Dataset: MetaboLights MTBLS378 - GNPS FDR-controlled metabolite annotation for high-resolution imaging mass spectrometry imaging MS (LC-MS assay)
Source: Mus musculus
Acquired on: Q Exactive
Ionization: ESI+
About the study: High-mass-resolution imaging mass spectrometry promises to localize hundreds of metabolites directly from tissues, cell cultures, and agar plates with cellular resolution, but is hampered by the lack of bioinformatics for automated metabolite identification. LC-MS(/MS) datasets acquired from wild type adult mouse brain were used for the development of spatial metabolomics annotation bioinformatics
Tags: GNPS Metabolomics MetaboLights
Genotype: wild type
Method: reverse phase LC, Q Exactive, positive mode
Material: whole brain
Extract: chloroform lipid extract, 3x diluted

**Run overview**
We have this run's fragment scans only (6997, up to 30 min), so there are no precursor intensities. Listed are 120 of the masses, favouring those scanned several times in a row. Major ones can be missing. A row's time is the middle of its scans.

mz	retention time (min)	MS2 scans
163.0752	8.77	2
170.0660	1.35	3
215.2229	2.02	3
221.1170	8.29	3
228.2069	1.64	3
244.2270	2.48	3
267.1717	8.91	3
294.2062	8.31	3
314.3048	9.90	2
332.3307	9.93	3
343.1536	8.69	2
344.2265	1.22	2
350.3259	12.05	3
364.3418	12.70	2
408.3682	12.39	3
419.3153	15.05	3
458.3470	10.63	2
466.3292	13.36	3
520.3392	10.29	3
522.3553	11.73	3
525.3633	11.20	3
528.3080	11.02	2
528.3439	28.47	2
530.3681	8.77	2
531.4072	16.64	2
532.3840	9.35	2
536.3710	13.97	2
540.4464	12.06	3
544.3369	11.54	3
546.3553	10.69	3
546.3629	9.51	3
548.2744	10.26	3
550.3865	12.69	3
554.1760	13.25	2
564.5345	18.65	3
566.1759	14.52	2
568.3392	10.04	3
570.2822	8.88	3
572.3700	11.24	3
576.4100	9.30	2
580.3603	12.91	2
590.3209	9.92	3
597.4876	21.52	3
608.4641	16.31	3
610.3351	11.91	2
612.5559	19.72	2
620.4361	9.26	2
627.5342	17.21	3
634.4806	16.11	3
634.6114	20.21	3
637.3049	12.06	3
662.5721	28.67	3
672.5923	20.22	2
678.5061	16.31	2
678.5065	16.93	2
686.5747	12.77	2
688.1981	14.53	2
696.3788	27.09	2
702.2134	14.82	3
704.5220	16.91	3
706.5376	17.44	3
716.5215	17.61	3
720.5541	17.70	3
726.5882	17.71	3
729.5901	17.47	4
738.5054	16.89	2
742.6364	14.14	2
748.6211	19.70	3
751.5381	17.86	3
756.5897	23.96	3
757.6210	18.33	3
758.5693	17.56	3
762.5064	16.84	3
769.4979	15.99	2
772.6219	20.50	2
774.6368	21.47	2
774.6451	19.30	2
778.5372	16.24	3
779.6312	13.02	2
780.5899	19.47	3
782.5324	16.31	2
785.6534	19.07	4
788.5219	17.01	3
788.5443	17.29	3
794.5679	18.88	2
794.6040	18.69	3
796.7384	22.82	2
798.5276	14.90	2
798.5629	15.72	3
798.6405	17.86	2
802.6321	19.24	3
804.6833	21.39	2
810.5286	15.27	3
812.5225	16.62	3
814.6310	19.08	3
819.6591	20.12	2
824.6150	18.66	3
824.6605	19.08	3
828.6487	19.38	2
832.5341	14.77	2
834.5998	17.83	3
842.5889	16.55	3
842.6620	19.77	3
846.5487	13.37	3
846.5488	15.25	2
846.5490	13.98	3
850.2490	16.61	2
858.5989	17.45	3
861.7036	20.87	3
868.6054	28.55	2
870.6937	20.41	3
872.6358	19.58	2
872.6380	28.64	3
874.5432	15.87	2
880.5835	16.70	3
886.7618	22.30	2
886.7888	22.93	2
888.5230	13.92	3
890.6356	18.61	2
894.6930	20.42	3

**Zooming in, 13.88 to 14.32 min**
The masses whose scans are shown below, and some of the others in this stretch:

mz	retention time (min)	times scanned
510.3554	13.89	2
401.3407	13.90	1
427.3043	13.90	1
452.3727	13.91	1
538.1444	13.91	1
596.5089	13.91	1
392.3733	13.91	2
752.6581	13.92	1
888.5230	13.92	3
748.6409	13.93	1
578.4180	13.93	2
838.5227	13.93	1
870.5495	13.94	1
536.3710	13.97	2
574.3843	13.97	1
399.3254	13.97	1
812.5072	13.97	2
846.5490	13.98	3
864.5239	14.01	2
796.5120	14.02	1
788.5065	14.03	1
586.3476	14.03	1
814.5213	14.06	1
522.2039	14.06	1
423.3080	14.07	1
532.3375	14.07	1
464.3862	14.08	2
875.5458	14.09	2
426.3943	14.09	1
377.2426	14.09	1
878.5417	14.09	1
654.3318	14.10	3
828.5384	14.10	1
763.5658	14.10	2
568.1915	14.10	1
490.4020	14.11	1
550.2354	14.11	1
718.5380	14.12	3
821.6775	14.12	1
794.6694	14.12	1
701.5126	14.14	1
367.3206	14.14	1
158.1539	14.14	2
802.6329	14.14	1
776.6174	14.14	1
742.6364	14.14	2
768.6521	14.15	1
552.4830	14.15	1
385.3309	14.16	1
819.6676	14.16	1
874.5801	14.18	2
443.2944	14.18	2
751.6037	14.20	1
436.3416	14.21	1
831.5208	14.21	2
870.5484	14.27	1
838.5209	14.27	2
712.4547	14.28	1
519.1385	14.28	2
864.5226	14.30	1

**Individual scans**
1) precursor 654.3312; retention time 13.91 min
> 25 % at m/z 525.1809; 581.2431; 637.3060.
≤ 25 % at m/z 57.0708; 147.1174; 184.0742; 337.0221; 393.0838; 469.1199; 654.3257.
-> Tentatively CC(C)(C)c1ccc(OP2(=O)OCC3(CO2)COP(=O)(Oc2ccc(C(C)(C)C)cc2C(C)(C)C)OC3)c(C(C)(C)C)c1 (C33H50O8P2, [M+NH4]+).
Annotated peaks:
  57.0708 C4H9+
  147.1174 C11H15+
  469.1199 C21H27O8P2+
  525.1809 C25H35O8P2+
  581.2431 C29H43O8P2+
  637.3060 C33H51O8P2+
Chance of each structure for C33H50O8P2 [M+NH4]+:
  CC(C)(C)c1ccc(OP2(=O)OCC3(CO2)COP(=O)(Oc2ccc(C(C)(C)C)cc2C(C)(C)C)OC3)c(C(C)(C)C)c1 (0.64)
  not listed (0.36)

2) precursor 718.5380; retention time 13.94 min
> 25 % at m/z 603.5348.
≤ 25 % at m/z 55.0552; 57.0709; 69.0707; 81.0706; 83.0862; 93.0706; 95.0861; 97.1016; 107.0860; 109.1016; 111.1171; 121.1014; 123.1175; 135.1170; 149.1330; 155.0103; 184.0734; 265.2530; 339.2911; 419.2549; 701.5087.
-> Ion formula C39H77NO8P+; adduct and structure open.

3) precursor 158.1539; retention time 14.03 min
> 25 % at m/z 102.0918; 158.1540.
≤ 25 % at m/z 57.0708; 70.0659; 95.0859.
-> Ion C9H20NO+, likely [M+H]+ of C9H19NO; structure open.
Annotated peaks:
  57.0708 C4H9+
  70.0659 C4H8N+
  95.0859 C7H11+
  102.0918 C5H12NO+
  158.1540 precursor

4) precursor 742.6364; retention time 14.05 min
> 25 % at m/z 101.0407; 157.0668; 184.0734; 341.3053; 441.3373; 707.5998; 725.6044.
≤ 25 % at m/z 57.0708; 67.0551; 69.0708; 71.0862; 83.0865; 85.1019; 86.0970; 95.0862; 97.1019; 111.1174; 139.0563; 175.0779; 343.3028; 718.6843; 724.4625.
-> Level 4: C47H84NO5+.
Annotated peaks:
  57.0708 C4H9+
  67.0551 C5H7+
  69.0708 C5H9+
  71.0862 C5H11+
  83.0865 C6H11+
  85.1019 C6H13+
  86.0970 C5H12N+
  95.0862 C7H11+
  97.1019 C7H13+
  111.1174 C8H15+
  341.3053 C21H41O3+
  441.3373 C29H45O3+
  707.5998 C47H79O4+

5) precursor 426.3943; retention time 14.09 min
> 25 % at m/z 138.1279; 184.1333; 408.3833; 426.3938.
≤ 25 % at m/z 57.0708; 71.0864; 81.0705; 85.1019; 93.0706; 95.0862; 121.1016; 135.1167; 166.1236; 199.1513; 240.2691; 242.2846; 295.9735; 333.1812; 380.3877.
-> Ion C26H52NO3+, likely [M+H]+ of C26H51NO3; structure open. Class: Fatty Acyls.
Annotated peaks:
  57.0708 C4H9+
  71.0864 C5H11+
  81.0705 C6H9+
  85.1019 C6H13+
  93.0706 C7H9+
  95.0862 C7H11+
  121.1016 C9H13+
  138.1279 C9H16N+
  166.1236 C10H16NO+
  184.1333 C10H18NO2+
  240.2691 C16H34N+
  242.2846 C16H36N+
  426.3938 precursor
Chance of each structure for C26H51NO3 [M+H]+:
  CCCCCCCCCCCCCCCCNC(=O)CCCCCCCCC(=O)O (in silico) (0.20)
  not listed (0.80)

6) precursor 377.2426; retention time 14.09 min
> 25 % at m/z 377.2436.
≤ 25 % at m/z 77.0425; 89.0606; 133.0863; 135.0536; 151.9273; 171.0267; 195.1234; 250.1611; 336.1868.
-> Small ions: 133.0863 C6H13O3+, 89.0606 C4H9O2+. No confident formula. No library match.

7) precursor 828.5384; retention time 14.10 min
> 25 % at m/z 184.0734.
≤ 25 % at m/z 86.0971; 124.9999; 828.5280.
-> Probably PC 36:5;O3, C44H78NO11P, as [M+H]+.
Annotated peaks:
  86.0971 C5H12N+
  124.9999 C2H6O4P+

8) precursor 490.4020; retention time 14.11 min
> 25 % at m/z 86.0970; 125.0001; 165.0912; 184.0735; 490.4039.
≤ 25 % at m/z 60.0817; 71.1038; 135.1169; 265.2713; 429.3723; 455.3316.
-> Tentative composition C27H57NO4P+.
Annotated peaks:
  60.0817 C3H10N+
  86.0970 C5H12N+
  125.0001 C2H6O4P+
  490.4039 precursor
Chance of each structure:
  [(Z)-docos-13-enyl] 2-(trimethylazaniumyl)ethyl phosphate, CCCCCCCCC=CCCCCCCCCCCCCOP(=O)([O-])OCC[N+](C)(C)C as [M+H]+ (0.13)
  CCCCCCCCC=CCCCCCCCCCCCCOP(=O)(O)OCC[N+](C)(C)C as [M]+ (0.03)
  not listed (0.84)

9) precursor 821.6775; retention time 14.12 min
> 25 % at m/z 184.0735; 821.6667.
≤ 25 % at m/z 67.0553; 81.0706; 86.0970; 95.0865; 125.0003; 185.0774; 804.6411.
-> Tentative composition C45H94N2O8P+.
Annotated peaks:
  81.0706 C6H9+
  86.0970 C5H12N+
  95.0865 C7H11+
  125.0003 C2H6O4P+

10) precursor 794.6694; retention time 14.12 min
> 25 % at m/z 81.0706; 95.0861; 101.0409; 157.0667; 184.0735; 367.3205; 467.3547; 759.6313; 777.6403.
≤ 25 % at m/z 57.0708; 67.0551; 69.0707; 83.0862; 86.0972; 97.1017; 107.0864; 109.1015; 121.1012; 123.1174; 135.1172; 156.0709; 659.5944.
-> Small ions: 135.1172 C10H15+, 123.1174 C9H15+, 121.1012 C9H13+, 109.1015 C8H13+, 107.0864 C8H11+, 97.1017 C7H13+, 95.0861 C7H11+, 86.0972 C5H12N+, 83.0862 C6H11+, 81.0706 C6H9+, 69.0707 C5H9+, 67.0551 C5H7+, 57.0708 C4H9+. No confident formula. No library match.

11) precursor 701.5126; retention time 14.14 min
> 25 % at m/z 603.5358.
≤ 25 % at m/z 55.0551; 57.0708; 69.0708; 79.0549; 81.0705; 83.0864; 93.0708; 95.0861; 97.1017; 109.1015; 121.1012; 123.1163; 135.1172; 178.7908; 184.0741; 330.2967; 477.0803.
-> Ion C39H74O8P+, likely [M+H]+ of C39H73O8P; structure open.
Annotated peaks:
  55.0551 C4H7+
  57.0708 C4H9+
  69.0708 C5H9+
  81.0705 C6H9+
  83.0864 C6H11+
  95.0861 C7H11+
  97.1017 C7H13+
  109.1015 C8H13+
  121.1012 C9H13+
  123.1163 C9H15+
  135.1172 C10H15+
  603.5358 C39H71O4+

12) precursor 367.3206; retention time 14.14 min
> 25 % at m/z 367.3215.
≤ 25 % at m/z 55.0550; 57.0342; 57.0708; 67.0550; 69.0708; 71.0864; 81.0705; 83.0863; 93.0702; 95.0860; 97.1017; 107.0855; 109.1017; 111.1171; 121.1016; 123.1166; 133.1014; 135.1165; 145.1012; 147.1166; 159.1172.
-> Ion formula C23H43O3+; adduct and structure open. Class: Glycerolipids.
Annotated peaks:
  55.0550 C4H7+
  57.0342 C3H5O+
  57.0708 C4H9+
  67.0550 C5H7+
  69.0708 C5H9+
  71.0864 C5H11+
  81.0705 C6H9+
  83.0863 C6H11+
  93.0702 C7H9+
  95.0860 C7H11+
  97.1017 C7H13+
  107.0855 C8H11+
  109.1017 C8H13+
  111.1171 C8H15+
  121.1016 C9H13+
  123.1166 C9H15+
  133.1014 C10H13+
  135.1165 C10H15+
  145.1012 C11H13+
  147.1166 C11H15+
  159.1172 C12H15+
  367.3215 precursor

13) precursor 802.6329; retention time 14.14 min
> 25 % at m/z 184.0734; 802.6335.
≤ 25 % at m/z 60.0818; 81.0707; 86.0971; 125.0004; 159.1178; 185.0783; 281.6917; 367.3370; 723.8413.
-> Level 3: PC 37:1 | C45H88NO8P | [M+H]+. Sum composition; the individual chains are not resolved.
Annotated peaks:
  60.0818 C3H10N+
  86.0971 C5H12N+
  125.0004 C2H6O4P+
  159.1178 C12H15+
  367.3370 C27H43+
  802.6335 precursor

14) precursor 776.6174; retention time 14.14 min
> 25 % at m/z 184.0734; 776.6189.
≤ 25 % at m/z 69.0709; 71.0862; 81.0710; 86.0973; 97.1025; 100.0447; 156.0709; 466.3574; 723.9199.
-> Fragments are those of a phosphatidylcholine. Mass fits PC 35:0, C43H86NO8P, as [M+H]+.
Annotated peaks:
  69.0709 C5H9+
  86.0973 C5H12N+
  97.1025 C7H13+
  776.6189 precursor

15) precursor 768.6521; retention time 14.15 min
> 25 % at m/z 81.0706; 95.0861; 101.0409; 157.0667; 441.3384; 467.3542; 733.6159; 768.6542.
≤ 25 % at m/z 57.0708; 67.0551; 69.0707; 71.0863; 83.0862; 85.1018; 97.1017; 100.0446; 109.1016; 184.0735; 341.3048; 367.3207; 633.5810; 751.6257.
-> Small ions: 109.1016 C8H13+, 97.1017 C7H13+, 95.0861 C7H11+, 85.1018 C6H13+, 83.0862 C6H11+, 81.0706 C6H9+, 71.0863 C5H11+, 69.0707 C5H9+, 67.0551 C5H7+. No confident formula. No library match.

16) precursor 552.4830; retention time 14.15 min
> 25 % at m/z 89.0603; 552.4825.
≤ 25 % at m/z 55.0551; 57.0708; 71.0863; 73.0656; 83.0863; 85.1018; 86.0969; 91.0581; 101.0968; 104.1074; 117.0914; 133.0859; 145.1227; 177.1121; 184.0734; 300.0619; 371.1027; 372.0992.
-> Small ions: 145.1227 C8H17O2+, 117.0914 C6H13O2+, 104.1074 C5H14NO+, 101.0968 C6H13O+, 89.0603 C4H9O2+, 86.0969 C5H12N+, 85.1018 C6H13+, 83.0863 C6H11+, 73.0656 C4H9O+, 71.0863 C5H11+, 55.0551 C4H7+. No confident formula. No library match.

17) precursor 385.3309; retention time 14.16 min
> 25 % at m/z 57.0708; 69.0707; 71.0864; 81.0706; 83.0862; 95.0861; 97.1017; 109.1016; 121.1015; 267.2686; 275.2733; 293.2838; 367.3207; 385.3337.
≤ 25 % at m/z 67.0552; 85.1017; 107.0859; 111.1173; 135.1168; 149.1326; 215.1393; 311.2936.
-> Ion C23H45O4+, likely [M+H]+ of C23H44O4; structure open.
Annotated peaks:
  57.0708 C4H9+
  67.0552 C5H7+
  69.0707 C5H9+
  71.0864 C5H11+
  81.0706 C6H9+
  83.0862 C6H11+
  85.1017 C6H13+
  95.0861 C7H11+
  97.1017 C7H13+
  107.0859 C8H11+
  109.1016 C8H13+
  111.1173 C8H15+
  121.1015 C9H13+
  135.1168 C10H15+
  149.1326 C11H17+
  267.2686 C18H35O+
  275.2733 C20H35+
  293.2838 C20H37O+
  367.3207 C23H43O3+
  385.3337 precursor

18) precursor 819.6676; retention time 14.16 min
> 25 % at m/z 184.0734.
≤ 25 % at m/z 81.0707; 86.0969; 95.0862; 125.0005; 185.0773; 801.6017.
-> Small ions: 95.0862 C7H11+, 86.0969 C5H12N+. No confident formula. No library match.

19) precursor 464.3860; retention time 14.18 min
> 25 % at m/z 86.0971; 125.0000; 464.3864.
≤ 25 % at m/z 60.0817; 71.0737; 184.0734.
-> Ion formula C25H55NO4P+; adduct and structure open.
Annotated peaks:
  60.0817 C3H10N+
  86.0971 C5H12N+
  125.0000 C2H6O4P+
  464.3864 precursor

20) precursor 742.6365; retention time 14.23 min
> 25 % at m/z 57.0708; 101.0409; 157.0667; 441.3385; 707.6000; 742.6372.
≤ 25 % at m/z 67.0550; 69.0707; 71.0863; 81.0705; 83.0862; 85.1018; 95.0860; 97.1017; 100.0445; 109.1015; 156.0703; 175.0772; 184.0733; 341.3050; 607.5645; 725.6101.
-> DG 18:0_26:6, C47H80O5, [M+NH4]+; diacylglycerol by its class-specific fragments.
Annotated peaks:
  57.0708 C4H9+
  67.0550 C5H7+
  69.0707 C5H9+
  71.0863 C5H11+
  81.0705 C6H9+
  83.0862 C6H11+
  85.1018 C6H13+
  95.0860 C7H11+
  97.1017 C7H13+
  109.1015 C8H13+
  341.3050 C21H41O3+
  441.3385 C29H45O3+
  707.6000 C47H79O4+
  725.6101 C47H81O5+
  742.6372 precursor

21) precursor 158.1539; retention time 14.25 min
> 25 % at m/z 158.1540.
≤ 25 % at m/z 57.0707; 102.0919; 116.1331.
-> Ion C9H20NO+, likely [M+H]+ of C9H19NO; structure open.
Annotated peaks:
  57.0707 C4H9+
  102.0919 C5H12NO+
  158.1540 precursor
Chance of each structure for C9H19NO [M+H]+:
  N-tert-butyl-2,2-dimethylpropanamide, CC(C)(C)NC(=O)C(C)(C)C (0.14)
  N,N-dibutylformamide, CCCCN(C=O)CCCC (0.06)
  3-(tert-butylamino)pentan-2-one, CCC(NC(C)(C)C)C(C)=O (0.05)
  not listed (0.75)

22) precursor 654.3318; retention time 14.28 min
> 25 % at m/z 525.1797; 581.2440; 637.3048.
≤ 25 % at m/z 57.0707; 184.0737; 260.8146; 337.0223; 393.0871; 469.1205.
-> Tentative composition C33H54NO8P2+.

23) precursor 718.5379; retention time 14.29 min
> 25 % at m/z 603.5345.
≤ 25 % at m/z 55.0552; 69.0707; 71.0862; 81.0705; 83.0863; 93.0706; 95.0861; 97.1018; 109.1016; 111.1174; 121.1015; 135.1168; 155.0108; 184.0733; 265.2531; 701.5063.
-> Ion formula C39H77NO8P+; adduct and structure open.

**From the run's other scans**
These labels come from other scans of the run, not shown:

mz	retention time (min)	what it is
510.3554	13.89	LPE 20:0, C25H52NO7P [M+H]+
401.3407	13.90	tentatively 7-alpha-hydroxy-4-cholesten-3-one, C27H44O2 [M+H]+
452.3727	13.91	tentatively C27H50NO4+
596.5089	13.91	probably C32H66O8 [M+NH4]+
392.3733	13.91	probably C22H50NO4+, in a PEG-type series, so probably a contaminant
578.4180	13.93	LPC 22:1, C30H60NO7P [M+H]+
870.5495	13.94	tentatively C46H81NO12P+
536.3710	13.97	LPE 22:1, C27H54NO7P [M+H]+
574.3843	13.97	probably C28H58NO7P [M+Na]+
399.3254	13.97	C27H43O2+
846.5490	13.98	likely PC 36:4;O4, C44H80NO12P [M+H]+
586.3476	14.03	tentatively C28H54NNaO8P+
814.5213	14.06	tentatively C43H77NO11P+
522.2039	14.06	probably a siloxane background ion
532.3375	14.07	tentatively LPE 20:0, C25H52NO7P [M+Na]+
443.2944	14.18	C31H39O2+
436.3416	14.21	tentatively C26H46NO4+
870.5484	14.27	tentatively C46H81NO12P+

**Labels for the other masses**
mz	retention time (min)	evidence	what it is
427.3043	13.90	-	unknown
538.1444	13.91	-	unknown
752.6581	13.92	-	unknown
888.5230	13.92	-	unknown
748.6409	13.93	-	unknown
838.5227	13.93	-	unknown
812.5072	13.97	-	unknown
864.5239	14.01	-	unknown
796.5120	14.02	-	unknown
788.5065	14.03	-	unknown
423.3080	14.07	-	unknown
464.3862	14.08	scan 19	C25H55NO4P+
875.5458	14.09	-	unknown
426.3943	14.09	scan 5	probably C26H51NO3 [M+H]+
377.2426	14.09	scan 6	unknown
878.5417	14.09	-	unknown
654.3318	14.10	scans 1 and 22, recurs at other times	tentatively CC(C)(C)c1ccc(OP2(=O)OCC3(CO2)COP(=O)(Oc2ccc(C(C)(C)C)cc2C(C)(C)C)OC3)c(C(C)(C)C)c1, C33H50O8P2 [M+NH4]+, usually a lab contaminant (perhaps background, or a peak's tail)
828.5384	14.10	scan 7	likely PC 36:5;O3, C44H78NO11P [M+H]+
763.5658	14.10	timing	probably [M+K]+ of the molecule that gives 742.6364 (DG 18:0_26:6)
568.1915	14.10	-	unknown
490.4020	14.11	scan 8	tentatively C27H57NO4P+
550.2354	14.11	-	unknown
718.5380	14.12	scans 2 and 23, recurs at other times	probably C39H77NO8P+ (perhaps background, or a peak's tail)
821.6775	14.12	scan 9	tentatively C45H94N2O8P+
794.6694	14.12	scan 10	unknown
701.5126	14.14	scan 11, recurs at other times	probably C39H73O8P [M+H]+ (perhaps background, or a peak's tail)
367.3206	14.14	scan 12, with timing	probably [M+H-H2O]+ of the molecule that gives 385.3309 (C23H44O4)
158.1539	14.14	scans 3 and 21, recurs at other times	probably C9H19NO [M+H]+ (perhaps background, or a peak's tail)
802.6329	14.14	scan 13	PC 37:1, C45H88NO8P [M+H]+
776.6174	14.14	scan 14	PC 35:0, C43H86NO8P [M+H]+
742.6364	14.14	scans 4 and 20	DG 18:0_26:6, C47H80O5 [M+NH4]+
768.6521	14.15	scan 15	unknown
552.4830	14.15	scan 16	unknown
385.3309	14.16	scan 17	probably C23H44O4 [M+H]+
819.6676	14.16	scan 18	unknown
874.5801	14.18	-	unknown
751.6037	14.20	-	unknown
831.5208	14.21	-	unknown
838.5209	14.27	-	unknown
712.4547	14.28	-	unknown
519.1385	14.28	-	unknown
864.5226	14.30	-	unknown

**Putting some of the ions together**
- At 14.14 min, 2 masses probably come from one molecule, DG 18:0_26:6 (C47H80O5): 742.6364 [M+NH4]+ and 763.5658 [M+K]+.
- At 14.16 min, 2 masses probably come from one molecule, C23H44O4: 385.3309 [M+H]+ and 367.3206 [M+H-H2O]+.